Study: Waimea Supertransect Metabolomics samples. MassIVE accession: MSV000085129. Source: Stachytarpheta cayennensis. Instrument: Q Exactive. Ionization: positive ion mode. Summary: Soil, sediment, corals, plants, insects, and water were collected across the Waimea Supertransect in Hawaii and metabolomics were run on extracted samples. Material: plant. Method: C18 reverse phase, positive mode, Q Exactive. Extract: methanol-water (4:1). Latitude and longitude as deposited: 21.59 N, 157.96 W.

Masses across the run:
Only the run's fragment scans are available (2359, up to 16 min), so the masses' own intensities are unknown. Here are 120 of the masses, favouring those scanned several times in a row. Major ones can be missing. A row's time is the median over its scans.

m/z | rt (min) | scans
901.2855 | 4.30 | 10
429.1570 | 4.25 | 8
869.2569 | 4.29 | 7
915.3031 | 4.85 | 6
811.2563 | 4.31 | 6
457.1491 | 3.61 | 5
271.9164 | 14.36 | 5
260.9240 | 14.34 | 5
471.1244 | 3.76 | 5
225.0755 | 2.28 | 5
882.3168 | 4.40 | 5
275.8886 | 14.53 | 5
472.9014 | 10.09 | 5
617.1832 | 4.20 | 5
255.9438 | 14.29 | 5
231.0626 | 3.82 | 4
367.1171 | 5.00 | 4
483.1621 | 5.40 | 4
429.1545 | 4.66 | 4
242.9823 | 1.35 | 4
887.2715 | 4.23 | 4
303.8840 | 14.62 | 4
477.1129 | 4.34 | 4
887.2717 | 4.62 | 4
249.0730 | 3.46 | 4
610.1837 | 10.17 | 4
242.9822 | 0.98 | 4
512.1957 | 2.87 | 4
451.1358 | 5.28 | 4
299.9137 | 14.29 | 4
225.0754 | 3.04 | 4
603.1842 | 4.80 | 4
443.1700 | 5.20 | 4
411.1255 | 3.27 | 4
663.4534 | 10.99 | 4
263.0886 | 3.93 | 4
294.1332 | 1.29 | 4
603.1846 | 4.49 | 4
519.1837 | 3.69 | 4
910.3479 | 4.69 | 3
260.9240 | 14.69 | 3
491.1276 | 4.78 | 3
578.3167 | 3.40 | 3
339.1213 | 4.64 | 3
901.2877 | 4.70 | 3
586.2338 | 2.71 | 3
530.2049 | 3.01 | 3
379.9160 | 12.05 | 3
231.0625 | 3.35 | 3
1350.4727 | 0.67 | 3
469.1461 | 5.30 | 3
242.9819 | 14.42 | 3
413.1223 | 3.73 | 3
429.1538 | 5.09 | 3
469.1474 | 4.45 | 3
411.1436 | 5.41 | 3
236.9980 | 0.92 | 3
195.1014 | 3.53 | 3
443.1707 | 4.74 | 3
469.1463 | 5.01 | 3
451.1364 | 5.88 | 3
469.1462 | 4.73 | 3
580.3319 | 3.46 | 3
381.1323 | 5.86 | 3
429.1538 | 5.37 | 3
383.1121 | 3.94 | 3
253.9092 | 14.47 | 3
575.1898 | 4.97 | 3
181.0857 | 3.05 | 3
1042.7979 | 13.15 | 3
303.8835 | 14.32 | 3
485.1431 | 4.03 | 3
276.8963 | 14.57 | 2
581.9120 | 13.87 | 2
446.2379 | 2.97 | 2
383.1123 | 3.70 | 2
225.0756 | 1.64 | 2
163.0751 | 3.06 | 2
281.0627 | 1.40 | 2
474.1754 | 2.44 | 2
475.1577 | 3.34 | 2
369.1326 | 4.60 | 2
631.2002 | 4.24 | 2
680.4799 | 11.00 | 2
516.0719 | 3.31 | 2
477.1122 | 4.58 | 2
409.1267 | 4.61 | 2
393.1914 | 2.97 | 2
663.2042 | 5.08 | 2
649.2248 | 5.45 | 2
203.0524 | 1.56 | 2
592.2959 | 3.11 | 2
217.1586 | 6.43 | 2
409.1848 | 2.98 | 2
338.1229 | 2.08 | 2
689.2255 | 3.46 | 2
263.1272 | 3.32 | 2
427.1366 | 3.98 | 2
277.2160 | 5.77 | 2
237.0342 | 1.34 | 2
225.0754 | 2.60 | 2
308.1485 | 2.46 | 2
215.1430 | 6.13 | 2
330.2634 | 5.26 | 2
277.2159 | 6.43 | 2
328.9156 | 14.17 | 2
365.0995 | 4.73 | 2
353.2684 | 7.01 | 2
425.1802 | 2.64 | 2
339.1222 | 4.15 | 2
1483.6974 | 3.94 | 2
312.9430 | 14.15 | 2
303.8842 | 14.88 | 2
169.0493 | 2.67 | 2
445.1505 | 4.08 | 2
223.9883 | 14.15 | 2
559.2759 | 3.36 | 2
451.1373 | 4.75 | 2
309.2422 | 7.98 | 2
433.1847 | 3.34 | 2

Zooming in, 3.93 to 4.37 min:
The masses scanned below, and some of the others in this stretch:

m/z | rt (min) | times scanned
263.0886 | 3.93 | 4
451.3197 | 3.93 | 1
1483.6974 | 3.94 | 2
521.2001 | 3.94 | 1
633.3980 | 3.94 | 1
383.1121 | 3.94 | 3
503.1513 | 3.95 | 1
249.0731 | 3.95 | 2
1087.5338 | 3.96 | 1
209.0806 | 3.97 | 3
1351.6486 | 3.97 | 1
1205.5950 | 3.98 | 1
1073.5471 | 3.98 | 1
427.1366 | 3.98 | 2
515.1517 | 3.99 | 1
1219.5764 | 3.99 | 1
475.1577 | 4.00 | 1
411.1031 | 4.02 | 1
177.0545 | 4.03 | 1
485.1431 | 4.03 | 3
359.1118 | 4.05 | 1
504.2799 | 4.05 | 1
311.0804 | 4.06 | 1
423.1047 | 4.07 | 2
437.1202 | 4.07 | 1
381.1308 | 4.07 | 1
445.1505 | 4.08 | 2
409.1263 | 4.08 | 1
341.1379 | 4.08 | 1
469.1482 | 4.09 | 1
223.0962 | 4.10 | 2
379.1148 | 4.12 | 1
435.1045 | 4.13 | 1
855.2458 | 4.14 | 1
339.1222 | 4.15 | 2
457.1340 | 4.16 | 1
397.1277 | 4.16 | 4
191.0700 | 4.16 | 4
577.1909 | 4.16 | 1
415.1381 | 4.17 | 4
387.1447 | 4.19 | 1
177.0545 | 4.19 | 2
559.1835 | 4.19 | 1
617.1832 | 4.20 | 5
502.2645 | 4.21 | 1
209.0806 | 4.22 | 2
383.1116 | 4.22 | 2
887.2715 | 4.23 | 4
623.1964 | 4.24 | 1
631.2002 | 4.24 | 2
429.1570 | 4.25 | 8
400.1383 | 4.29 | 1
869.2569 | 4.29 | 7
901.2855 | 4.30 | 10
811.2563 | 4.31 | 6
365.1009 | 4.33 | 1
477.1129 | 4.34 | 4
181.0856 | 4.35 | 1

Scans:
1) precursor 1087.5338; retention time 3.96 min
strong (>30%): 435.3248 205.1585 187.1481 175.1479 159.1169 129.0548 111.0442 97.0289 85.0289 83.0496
Composition C53H83O23+; not identified further. Likely class: Prenol lipids.
Annotated peaks:
  83.0496: C5H7O+
  85.0289: C4H5O2+
  97.0289: C5H5O2+
  111.0442: C6H7O2+
  129.0548: C6H9O3+
  159.1169: C12H15+
  175.1479: C13H19+
  187.1481: C14H19+
  205.1585: C14H21O+
  435.3248: C30H43O2+

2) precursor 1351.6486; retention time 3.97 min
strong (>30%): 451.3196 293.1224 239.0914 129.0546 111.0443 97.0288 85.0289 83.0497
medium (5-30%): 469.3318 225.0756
Composition C64H103O30+; not identified further. Likely class: Prenol lipids.
Annotated peaks:
  83.0497: C5H7O+
  85.0289: C4H5O2+
  97.0288: C5H5O2+
  111.0443: C6H7O2+
  129.0546: C6H9O3+
  225.0756: C11H13O5+
  239.0914: C12H15O5+
  293.1224: C12H21O8+
  451.3196: C30H43O3+
  469.3318: C30H45O4+

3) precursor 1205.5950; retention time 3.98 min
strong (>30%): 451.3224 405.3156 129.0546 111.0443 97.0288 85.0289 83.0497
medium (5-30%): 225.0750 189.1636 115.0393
Composition C58H93O26+; not identified further. Likely class: Prenol lipids.
Annotated peaks:
  83.0497: C5H7O+
  85.0289: C4H5O2+
  97.0288: C5H5O2+
  111.0443: C6H7O2+
  115.0393: C5H7O3+
  129.0546: C6H9O3+
  189.1636: C14H21+
  225.0750: C11H13O5+
  405.3156: C29H41O+

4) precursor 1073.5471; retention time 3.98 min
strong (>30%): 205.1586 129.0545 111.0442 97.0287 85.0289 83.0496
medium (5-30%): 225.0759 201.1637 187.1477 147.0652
Low-mass fragments fit 147.0652 C6H11O4+, 129.0545 C6H9O3+, 111.0442 C6H7O2+, 97.0287 C5H5O2+, 85.0289 C4H5O2+, 83.0496 C5H7O+.

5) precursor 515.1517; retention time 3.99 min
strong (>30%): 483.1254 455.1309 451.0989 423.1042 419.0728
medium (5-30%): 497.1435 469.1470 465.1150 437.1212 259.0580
Best ion formula, uncertain: C24H28NaO11+. This ion alone may not settle the call.
Annotated peaks:
  259.0580: C12H12NaO5+
  423.1042: C21H20NaO8+ (loss of C3H8O3)
  437.1212: C22H22NaO8+ (loss of C2H6O3)
  455.1309: C22H24NaO9+ (loss of C2H4O2)
  469.1470: C23H26NaO9+ (loss of CH2O2)
  483.1254: C23H24NaO10+ (loss of CH4O)
  497.1435: C24H26NaO10+ (loss of H2O)

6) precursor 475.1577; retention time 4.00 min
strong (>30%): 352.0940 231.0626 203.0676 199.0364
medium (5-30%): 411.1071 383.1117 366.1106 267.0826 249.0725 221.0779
Tentatively Genipin, COC(=O)C1=COC(O)C2C(CO)=CCC12 (C11H14O5, [2M+Na]+). Likely class: Prenol lipids. This ion alone may not settle the call.
Annotated peaks:
  199.0364: C10H8NaO3+
  203.0676: C10H12NaO3+
  221.0779: C10H14NaO4+
  231.0626: C11H12NaO4+
  249.0725: C11H14NaO5+
  352.0940: C20H16O6+•
  366.1106: C21H18O6+•
  383.1117: C21H19O7+

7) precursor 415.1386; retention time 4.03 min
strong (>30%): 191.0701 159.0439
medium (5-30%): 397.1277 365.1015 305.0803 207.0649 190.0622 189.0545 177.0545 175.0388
Composition C22H23O8+; not identified further.
Annotated peaks:
  159.0439: C10H7O2+
  175.0388: C10H7O3+
  177.0545: C10H9O3+
  189.0545: C11H9O3+
  190.0622: C11H10O3+•
  191.0701: C11H11O3+
  207.0649: C11H11O4+
  305.0803: C19H13O4+
  365.1015: C21H17O6+
  397.1277: C22H21O7+ (loss of H2O)

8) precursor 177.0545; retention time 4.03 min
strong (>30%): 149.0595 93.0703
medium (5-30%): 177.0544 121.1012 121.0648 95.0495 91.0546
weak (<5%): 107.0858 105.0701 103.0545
Composition C10H9O3+; not identified further. Likely class: Benzofurans.
Annotated peaks:
  91.0546: C7H7+ (loss of C3H2O3)
  93.0703: C7H9+ (loss of C3O3)
  95.0495: C6H7O+ (loss of C4H2O2)
  121.0648: C8H9O+ (loss of C2O2)
  149.0595: C9H9O2+ (loss of CO)
  177.0544: C10H9O3+ precursor

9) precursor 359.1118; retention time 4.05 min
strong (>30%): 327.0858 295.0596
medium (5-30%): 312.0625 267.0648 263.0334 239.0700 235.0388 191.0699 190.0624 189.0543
Ion C19H19O7+, likely [M+H]+ of C19H18O7; structure open.
Annotated peaks:
  189.0543: C11H9O3+
  190.0624: C11H10O3+•
  191.0699: C11H11O3+
  239.0700: C15H11O3+
  267.0648: C16H11O4+ (loss of C3H8O3)
  295.0596: C17H11O5+
  327.0858: C18H15O6+ (loss of CH4O)

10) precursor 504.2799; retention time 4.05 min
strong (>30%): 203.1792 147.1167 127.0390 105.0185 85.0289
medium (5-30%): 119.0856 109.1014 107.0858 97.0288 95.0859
Ion C24H42NO10+, likely [M+NH4]+ of C24H38O10; structure open. Likely class: Prenol lipids.
Annotated peaks:
  85.0289: C4H5O2+
  95.0859: C7H11+
  97.0288: C5H5O2+
  105.0185: C3H5O4+
  107.0858: C8H11+
  109.1014: C8H13+
  119.0856: C9H11+
  127.0390: C6H7O3+
  147.1167: C11H15+
  203.1792: C15H23+

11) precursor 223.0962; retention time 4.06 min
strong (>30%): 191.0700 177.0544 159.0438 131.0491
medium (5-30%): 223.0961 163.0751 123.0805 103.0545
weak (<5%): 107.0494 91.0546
Composition C12H15O4+; not identified further.
Annotated peaks:
  103.0545: C8H7+
  123.0805: C8H11O+
  131.0491: C9H7O+ (loss of C3H8O3)
  159.0438: C10H7O2+
  163.0751: C10H11O2+ (loss of C2H4O2)
  177.0544: C10H9O3+ (loss of C2H6O)
  191.0700: C11H11O3+ (loss of CH4O)
  223.0961: C12H15O4+ precursor

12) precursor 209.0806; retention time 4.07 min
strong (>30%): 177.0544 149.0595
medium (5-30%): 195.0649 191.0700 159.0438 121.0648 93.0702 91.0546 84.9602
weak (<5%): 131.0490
Composition C11H13O4+; not identified further.
Annotated peaks:
  91.0546: C7H7+
  93.0702: C7H9+
  121.0648: C8H9O+ (loss of C3H4O3)
  149.0595: C9H9O2+ (loss of C2H4O2)
  159.0438: C10H7O2+
  177.0544: C10H9O3+ (loss of CH4O)
  191.0700: C11H11O3+ (loss of H2O)
  195.0649: C10H11O4+ (loss of CH2)

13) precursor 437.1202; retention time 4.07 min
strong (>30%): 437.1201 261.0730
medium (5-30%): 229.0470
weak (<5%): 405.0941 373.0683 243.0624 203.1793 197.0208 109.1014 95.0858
Ion C22H22NaO8+, likely [M+Na]+ of C22H22O8; structure open.
Annotated peaks:
  95.0858: C7H11+
  109.1014: C8H13+
  197.0208: C10H6NaO3+
  229.0470: C11H10NaO4+
  243.0624: C12H12NaO4+
  261.0730: C12H14NaO5+
  405.0941: C21H18NaO7+ (loss of CH4O)
  437.1201: C22H22NaO8+ precursor

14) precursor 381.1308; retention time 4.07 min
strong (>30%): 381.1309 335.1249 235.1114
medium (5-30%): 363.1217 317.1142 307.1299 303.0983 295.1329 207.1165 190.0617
Best ion formula, uncertain: C20H22NaO6+.
Annotated peaks:
  207.1165: C16H15+
  235.1114: C17H15O+
  295.1329: C19H19O3+ (loss of CH3NaO3)
  303.0983: C18H16NaO3+ (loss of C2H6O3)
  307.1299: C18H20NaO3+ (loss of C2H2O3)
  317.1142: C19H18NaO3+ (loss of CH2O2 + H2O)
  335.1249: C19H20NaO4+ (loss of CH2O2)
  381.1309: C20H22NaO6+ precursor

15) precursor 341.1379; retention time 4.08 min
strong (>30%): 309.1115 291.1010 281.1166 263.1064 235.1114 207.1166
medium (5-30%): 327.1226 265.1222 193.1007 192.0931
Composition C20H21O5+; not identified further.
Annotated peaks:
  192.0931: C15H12+•
  193.1007: C15H13+
  207.1166: C16H15+
  235.1114: C17H15O+
  263.1064: C18H15O2+ (loss of C2H6O3)
  265.1222: C18H17O2+ (loss of C2H4O3)
  281.1166: C18H17O3+ (loss of C2H4O2)
  291.1010: C19H15O3+
  309.1115: C19H17O4+ (loss of CH4O)
  327.1226: C19H19O5+ (loss of CH2)

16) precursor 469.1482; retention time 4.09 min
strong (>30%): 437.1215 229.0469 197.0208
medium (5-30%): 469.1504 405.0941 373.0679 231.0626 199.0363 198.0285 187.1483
Tentative formulas, best first: C24H22N4NaO5+, score 0.08. Neutral losses: CH4O to 437.1215.

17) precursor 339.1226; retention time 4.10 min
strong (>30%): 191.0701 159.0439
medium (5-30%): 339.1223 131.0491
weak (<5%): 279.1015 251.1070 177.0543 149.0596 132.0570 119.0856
Composition C20H19O5+; not identified further.
Annotated peaks:
  131.0491: C9H7O+
  159.0439: C10H7O2+
  177.0543: C10H9O3+
  191.0701: C11H11O3+
  339.1223: C20H19O5+ precursor

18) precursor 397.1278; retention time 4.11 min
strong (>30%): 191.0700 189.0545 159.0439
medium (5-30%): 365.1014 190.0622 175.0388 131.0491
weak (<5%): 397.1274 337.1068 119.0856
Composition C22H21O7+; not identified further.
Annotated peaks:
  131.0491: C9H7O+
  159.0439: C10H7O2+
  175.0388: C10H7O3+
  189.0545: C11H9O3+
  190.0622: C11H10O3+•
  191.0700: C11H11O3+
  365.1014: C21H17O6+ (loss of CH4O)
  397.1274: C22H21O7+ precursor

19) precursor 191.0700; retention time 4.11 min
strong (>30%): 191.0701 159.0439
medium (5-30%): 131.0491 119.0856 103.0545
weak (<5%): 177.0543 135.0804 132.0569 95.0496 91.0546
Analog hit: IsoFerulic acid | COc1ccc(C=CC(=O)O)cc1O | [M+H-H2O]+ | delta +14.0157 | +CH2. That gives C11H11O3+. The link is tentative.
Annotated peaks:
  103.0545: C8H7+ (loss of C3H4O3)
  119.0856: C9H11+ (loss of C2O3)
  131.0491: C9H7O+ (loss of C2H4O2)
  135.0804: C9H11O+ (loss of C2O2)
  159.0439: C10H7O2+ (loss of CH4O)
  177.0543: C10H9O3+ (loss of CH2)
  191.0701: C11H11O3+ precursor

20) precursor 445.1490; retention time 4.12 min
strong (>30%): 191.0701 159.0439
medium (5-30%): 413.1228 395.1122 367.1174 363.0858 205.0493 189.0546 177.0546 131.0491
Level 4: C23H24O9 | [M+H]+.
Annotated peaks:
  131.0491: C9H7O+
  159.0439: C10H7O2+
  177.0546: C10H9O3+
  189.0546: C11H9O3+
  191.0701: C11H11O3+
  205.0493: C11H9O4+
  363.0858: C21H15O6+
  367.1174: C21H19O6+ (loss of C2H6O3)
  395.1122: C22H19O7+
  413.1228: C22H21O8+ (loss of CH4O)

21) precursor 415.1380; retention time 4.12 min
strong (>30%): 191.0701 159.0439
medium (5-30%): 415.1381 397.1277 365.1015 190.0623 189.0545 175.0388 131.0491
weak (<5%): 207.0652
Composition C22H23O8+; not identified further.
Annotated peaks:
  131.0491: C9H7O+
  159.0439: C10H7O2+
  175.0388: C10H7O3+
  189.0545: C11H9O3+
  190.0623: C11H10O3+•
  191.0701: C11H11O3+
  207.0652: C11H11O4+
  365.1015: C21H17O6+
  397.1277: C22H21O7+ (loss of H2O)
  415.1381: C22H23O8+ precursor

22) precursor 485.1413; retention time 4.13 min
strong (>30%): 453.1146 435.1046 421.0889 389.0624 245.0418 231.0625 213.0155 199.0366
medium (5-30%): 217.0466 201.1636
Ion C23H26NaO10+, likely [M+Na]+ of C23H26O10; structure open.
Annotated peaks:
  199.0366: C10H8NaO3+
  201.1636: C15H21+
  213.0155: C10H6NaO4+
  217.0466: C10H10NaO4+
  231.0625: C11H12NaO4+
  245.0418: C11H10NaO5+
  453.1146: C22H22NaO9+ (loss of CH4O)

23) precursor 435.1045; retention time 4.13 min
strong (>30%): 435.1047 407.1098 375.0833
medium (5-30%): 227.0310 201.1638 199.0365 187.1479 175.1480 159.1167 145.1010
Ion C22H20NaO8+, likely [M+Na]+ of C22H20O8; structure open.
Annotated peaks:
  145.1010: C11H13+
  159.1167: C12H15+
  199.0365: C10H8NaO3+
  227.0310: C11H8NaO4+
  375.0833: C20H16NaO6+ (loss of C2H4O2)
  407.1098: C21H20NaO7+ (loss of CO)
  435.1047: C22H20NaO8+ precursor

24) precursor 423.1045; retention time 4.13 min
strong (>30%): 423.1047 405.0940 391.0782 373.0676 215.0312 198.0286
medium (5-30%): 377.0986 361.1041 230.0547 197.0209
Ion C21H20NaO8+, likely [M+Na]+ of C21H20O8; structure open.
Annotated peaks:
  197.0209: C10H6NaO3+
  198.0286: C10H7NaO3+•
  215.0312: C10H8NaO4+
  230.0547: C11H11NaO4+•
  361.1041: C20H18NaO5+ (loss of CH2O3)
  377.0986: C20H18NaO6+ (loss of CH2O2)
  391.0782: C20H16NaO7+ (loss of CH4O)
  405.0940: C21H18NaO7+ (loss of H2O)
  423.1047: C21H20NaO8+ precursor

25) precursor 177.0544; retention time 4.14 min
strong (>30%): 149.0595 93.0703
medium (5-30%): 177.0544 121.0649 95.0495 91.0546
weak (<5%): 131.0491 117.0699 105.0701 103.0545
Composition C10H9O3+; not identified further. Likely class: Benzofurans.
Annotated peaks:
  91.0546: C7H7+ (loss of C3H2O3)
  93.0703: C7H9+ (loss of C3O3)
  95.0495: C6H7O+ (loss of C4H2O2)
  121.0649: C8H9O+ (loss of C2O2)
  149.0595: C9H9O2+ (loss of CO)
  177.0544: C10H9O3+ precursor

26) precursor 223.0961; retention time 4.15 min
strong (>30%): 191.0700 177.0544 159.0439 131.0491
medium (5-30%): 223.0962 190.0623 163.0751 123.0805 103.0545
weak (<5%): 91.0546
Composition C12H15O4+; not identified further.
Annotated peaks:
  91.0546: C7H7+
  103.0545: C8H7+
  123.0805: C8H11O+
  131.0491: C9H7O+ (loss of C3H8O3)
  159.0439: C10H7O2+
  163.0751: C10H11O2+ (loss of C2H4O2)
  177.0544: C10H9O3+ (loss of C2H6O)
  191.0700: C11H11O3+ (loss of CH4O)
  223.0962: C12H15O4+ precursor

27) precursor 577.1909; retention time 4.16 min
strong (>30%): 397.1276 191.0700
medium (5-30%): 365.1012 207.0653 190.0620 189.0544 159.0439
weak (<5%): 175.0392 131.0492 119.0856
Best ion formula, uncertain: C28H33O13+.
Annotated peaks:
  159.0439: C10H7O2+
  175.0392: C10H7O3+
  189.0544: C11H9O3+
  191.0700: C11H11O3+
  207.0653: C11H11O4+
  365.1012: C21H17O6+
  397.1276: C22H21O7+

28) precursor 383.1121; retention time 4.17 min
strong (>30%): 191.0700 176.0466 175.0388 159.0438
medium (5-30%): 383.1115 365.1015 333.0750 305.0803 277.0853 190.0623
Composition C21H19O7+; not identified further.
Annotated peaks:
  159.0438: C10H7O2+
  175.0388: C10H7O3+
  176.0466: C10H8O3+•
  190.0623: C11H10O3+•
  191.0700: C11H11O3+
  277.0853: C18H13O3+
  305.0803: C19H13O4+ (loss of C2H6O3)
  333.0750: C20H13O5+
  365.1015: C21H17O6+ (loss of H2O)
  383.1115: C21H19O7+ precursor

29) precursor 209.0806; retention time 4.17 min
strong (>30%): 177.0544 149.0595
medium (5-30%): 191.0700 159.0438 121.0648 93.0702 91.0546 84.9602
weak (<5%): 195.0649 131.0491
Composition C11H13O4+; not identified further.
Annotated peaks:
  91.0546: C7H7+
  93.0702: C7H9+
  121.0648: C8H9O+ (loss of C3H4O3)
  149.0595: C9H9O2+ (loss of C2H4O2)
  159.0438: C10H7O2+
  177.0544: C10H9O3+ (loss of CH4O)
  191.0700: C11H11O3+ (loss of H2O)

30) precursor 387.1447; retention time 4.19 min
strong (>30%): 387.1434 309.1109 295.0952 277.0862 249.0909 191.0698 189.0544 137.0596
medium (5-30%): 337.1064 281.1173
Best ion formula, uncertain: C21H23O7+.
Annotated peaks:
  137.0596: C8H9O2+
  189.0544: C11H9O3+
  191.0698: C11H11O3+
  249.0909: C17H13O2+
  277.0862: C18H13O3+
  281.1173: C18H17O3+
  337.1064: C20H17O5+
  387.1434: C21H23O7+ precursor
Chance of each structure for C21H22O7 [M+H]+:
  C=C1C(=O)C23CC1(OC)CCC2C12C=CC(=O)C(C)(C(=O)O1)C2C3C(=O)OC (14%)
  not listed (86%)

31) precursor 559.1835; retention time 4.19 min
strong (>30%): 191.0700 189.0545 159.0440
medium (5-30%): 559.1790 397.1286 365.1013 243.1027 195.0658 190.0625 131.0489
Tentative formulas, best first: C32H28N2NaO6+, score 0.08. Low-mass fragments fit 131.0489 C9H7O+.

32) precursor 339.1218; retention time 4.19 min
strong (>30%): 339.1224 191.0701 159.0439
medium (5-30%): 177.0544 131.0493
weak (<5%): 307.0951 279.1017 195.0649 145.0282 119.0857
Composition C20H19O5+; not identified further.
Annotated peaks:
  119.0857: C9H11+
  131.0493: C9H7O+
  145.0282: C9H5O2+
  159.0439: C10H7O2+
  177.0544: C10H9O3+
  191.0701: C11H11O3+
  279.1017: C18H15O3+ (loss of C2H4O2)
  339.1224: C20H19O5+ precursor

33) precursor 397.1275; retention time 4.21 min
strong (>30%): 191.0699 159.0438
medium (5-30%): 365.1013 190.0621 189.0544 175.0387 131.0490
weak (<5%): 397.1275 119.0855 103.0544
Composition C22H21O7+; not identified further.
Annotated peaks:
  131.0490: C9H7O+
  159.0438: C10H7O2+
  175.0387: C10H7O3+
  189.0544: C11H9O3+
  190.0621: C11H10O3+•
  191.0699: C11H11O3+
  365.1013: C21H17O6+ (loss of CH4O)
  397.1275: C22H21O7+ precursor

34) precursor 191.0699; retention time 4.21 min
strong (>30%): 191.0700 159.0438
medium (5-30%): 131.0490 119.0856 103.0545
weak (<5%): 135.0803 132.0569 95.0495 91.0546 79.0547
Composition C11H11O3+; not identified further. May be an in-source fragment.
Annotated peaks:
  103.0545: C8H7+ (loss of C3H4O3)
  119.0856: C9H11+ (loss of C2O3)
  131.0490: C9H7O+ (loss of C2H4O2)
  159.0438: C10H7O2+ (loss of CH4O)
  191.0700: C11H11O3+ precursor

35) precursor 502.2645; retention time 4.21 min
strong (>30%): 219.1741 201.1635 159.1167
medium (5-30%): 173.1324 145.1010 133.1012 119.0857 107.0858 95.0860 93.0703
Ion C24H40NO10+, likely [M+NH4]+ of C24H36O10; structure open. Likely class: Prenol lipids.
Annotated peaks:
  93.0703: C7H9+
  95.0860: C7H11+
  107.0858: C8H11+
  119.0857: C9H11+
  133.1012: C10H13+
  145.1010: C11H13+
  159.1167: C12H15+
  173.1324: C13H17+
  201.1635: C15H21+
  219.1741: C15H23O+

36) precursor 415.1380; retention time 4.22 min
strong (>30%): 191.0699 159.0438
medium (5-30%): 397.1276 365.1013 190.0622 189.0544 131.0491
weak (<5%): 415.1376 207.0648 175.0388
Composition C22H23O8+; not identified further.
Annotated peaks:
  131.0491: C9H7O+
  159.0438: C10H7O2+
  175.0388: C10H7O3+
  189.0544: C11H9O3+
  191.0699: C11H11O3+
  207.0648: C11H11O4+
  365.1013: C21H17O6+
  397.1276: C22H21O7+ (loss of H2O)
  415.1376: C22H23O8+ precursor

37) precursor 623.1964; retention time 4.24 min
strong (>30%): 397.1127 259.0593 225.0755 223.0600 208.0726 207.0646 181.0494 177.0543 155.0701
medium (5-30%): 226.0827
Ion C29H35O15+, likely [M+H]+ of C29H34O15; structure open.
Annotated peaks:
  155.0701: C8H11O3+
  177.0543: C10H9O3+
  181.0494: C9H9O4+
  207.0646: C11H11O4+
  208.0726: C11H12O4+•
  223.0600: C11H11O5+
  225.0755: C11H13O5+
  226.0827: C11H14O5+•
  259.0593: C14H11O5+
  397.1127: C18H21O10+

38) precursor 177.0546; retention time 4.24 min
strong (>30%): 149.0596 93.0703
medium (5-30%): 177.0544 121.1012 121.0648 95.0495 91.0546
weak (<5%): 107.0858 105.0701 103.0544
Composition C10H9O3+; not identified further. Likely class: Benzofurans.
Annotated peaks:
  91.0546: C7H7+ (loss of C3H2O3)
  93.0703: C7H9+ (loss of C3O3)
  95.0495: C6H7O+ (loss of C4H2O2)
  121.0648: C8H9O+ (loss of C2O2)
  149.0596: C9H9O2+ (loss of CO)
  177.0544: C10H9O3+ precursor

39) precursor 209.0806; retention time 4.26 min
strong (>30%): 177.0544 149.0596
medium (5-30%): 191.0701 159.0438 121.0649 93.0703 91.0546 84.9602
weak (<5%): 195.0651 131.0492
Composition C11H13O4+; not identified further.
Annotated peaks:
  91.0546: C7H7+
  93.0703: C7H9+
  121.0649: C8H9O+ (loss of C3H4O3)
  149.0596: C9H9O2+ (loss of C2H4O2)
  159.0438: C10H7O2+
  177.0544: C10H9O3+ (loss of CH4O)
  191.0701: C11H11O3+ (loss of H2O)

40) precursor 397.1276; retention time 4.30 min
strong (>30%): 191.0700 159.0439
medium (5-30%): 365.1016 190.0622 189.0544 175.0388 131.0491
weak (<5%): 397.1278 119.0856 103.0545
Composition C22H21O7+; not identified further.
Annotated peaks:
  119.0856: C9H11+
  131.0491: C9H7O+
  159.0439: C10H7O2+
  175.0388: C10H7O3+
  189.0544: C11H9O3+
  190.0622: C11H10O3+•
  191.0700: C11H11O3+
  365.1016: C21H17O6+ (loss of CH4O)
  397.1278: C22H21O7+ precursor

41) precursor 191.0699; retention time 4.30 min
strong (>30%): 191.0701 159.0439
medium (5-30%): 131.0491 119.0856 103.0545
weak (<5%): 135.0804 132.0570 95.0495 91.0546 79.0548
Composition C11H11O3+; not identified further. May be an in-source fragment.
Annotated peaks:
  103.0545: C8H7+ (loss of C3H4O3)
  119.0856: C9H11+ (loss of C2O3)
  131.0491: C9H7O+ (loss of C2H4O2)
  159.0439: C10H7O2+ (loss of CH4O)
  191.0701: C11H11O3+ precursor

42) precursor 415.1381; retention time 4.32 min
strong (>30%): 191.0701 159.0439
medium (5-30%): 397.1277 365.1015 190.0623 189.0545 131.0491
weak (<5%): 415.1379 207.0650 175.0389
Composition C22H23O8+; not identified further.
Annotated peaks:
  131.0491: C9H7O+
  159.0439: C10H7O2+
  175.0389: C10H7O3+
  189.0545: C11H9O3+
  191.0701: C11H11O3+
  365.1015: C21H17O6+
  397.1277: C22H21O7+ (loss of H2O)
  415.1379: C22H23O8+ precursor

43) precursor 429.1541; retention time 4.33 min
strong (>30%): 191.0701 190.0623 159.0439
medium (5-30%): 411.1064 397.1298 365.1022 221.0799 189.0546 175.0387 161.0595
Ion C23H25O8+, likely [M+H]+ of C23H24O8; structure open.
Annotated peaks:
  159.0439: C10H7O2+
  161.0595: C10H9O2+
  175.0387: C10H7O3+
  189.0546: C11H9O3+
  190.0623: C11H10O3+•
  191.0701: C11H11O3+
  365.1022: C21H17O6+
Chance of each structure for C23H24O8 [M+H]+:
  COC(=O)C=Cc1ccc(OCOc2ccc(C=CC(=O)OC)cc2OC)c(OC)c1 (18%)
  COC(=O)C=Cc1cc(OC)c2c(c1)C(C(=O)OC)C(c1ccc(OC)c(OC)c1)O2 (7%)
  not listed (75%)

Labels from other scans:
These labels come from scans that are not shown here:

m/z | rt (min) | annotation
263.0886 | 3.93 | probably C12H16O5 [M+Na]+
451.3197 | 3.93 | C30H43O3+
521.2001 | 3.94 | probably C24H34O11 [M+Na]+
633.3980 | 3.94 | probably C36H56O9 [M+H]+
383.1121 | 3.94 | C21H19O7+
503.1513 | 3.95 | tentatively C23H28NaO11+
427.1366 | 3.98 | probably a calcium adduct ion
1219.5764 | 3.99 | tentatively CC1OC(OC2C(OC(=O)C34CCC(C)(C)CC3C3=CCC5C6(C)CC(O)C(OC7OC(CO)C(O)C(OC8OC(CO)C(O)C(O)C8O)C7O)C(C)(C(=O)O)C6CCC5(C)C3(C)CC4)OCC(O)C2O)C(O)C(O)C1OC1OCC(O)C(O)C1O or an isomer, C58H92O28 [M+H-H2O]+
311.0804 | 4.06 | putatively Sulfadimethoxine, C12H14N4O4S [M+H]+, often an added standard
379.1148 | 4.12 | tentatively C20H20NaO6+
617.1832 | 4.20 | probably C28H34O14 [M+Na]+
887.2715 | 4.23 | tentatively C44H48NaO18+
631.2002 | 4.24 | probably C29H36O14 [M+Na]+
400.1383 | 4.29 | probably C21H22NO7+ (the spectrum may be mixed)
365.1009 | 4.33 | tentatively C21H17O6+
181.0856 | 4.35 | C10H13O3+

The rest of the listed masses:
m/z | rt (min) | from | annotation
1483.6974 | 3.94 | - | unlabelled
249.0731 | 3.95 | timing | probably [M+Na]+ of the molecule that gives 475.1577 (tentatively Genipin)
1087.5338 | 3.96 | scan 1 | C53H83O23+
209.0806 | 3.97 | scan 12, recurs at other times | C11H13O4+ (perhaps background, or a peak's tail)
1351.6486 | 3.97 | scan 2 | C64H103O30+
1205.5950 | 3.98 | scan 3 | C58H93O26+
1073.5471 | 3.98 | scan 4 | unlabelled
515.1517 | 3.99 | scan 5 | tentatively C24H28NaO11+
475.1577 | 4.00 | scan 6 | tentatively Genipin, C11H14O5 [2M+Na]+
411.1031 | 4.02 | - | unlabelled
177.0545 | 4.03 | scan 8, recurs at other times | C10H9O3+ (perhaps background, or a peak's tail)
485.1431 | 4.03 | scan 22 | probably C23H26O10 [M+Na]+
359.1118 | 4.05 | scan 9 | probably C19H18O7 [M+H]+
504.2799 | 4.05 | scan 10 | probably C24H38O10 [M+NH4]+
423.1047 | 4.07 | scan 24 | probably C21H20O8 [M+Na]+
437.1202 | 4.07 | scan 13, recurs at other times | probably C22H22O8 [M+Na]+ (perhaps background, or a peak's tail)
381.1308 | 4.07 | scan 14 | tentatively C20H22NaO6+
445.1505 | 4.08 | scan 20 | probably C23H24O9 [M+H]+
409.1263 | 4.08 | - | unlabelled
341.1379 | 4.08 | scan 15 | C20H21O5+
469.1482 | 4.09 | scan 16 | unlabelled
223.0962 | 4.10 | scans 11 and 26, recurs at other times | C12H15O4+ (perhaps background, or a peak's tail)
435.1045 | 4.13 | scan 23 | probably C22H20O8 [M+Na]+
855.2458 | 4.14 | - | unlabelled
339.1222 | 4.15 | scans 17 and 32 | C20H19O5+
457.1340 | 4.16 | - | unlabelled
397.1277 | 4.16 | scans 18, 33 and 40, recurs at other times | C22H21O7+ (perhaps background, or a peak's tail)
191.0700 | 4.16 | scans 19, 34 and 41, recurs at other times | C11H11O3+ (perhaps background, or a peak's tail)
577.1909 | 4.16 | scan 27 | tentatively C28H33O13+
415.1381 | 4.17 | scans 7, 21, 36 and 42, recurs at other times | C22H23O8+ (perhaps background, or a peak's tail)
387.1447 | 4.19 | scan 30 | tentatively C21H23O7+
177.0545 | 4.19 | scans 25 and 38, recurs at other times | C10H9O3+ (perhaps background, or a peak's tail)
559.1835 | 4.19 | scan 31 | unlabelled
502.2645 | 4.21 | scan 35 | probably C24H36O10 [M+NH4]+
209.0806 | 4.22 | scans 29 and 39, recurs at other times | C11H13O4+ (perhaps background, or a peak's tail)
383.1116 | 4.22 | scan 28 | C21H19O7+
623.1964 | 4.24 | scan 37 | probably C29H34O15 [M+H]+
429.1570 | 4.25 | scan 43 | probably C23H24O8 [M+H]+
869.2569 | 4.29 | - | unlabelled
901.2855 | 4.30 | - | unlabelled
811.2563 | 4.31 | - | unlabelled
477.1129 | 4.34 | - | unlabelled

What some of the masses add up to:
- At 4.00 min, 2 masses probably come from one molecule, tentatively Genipin (C11H14O5): 475.1577 [2M+Na]+ and 249.0731 [M+Na]+.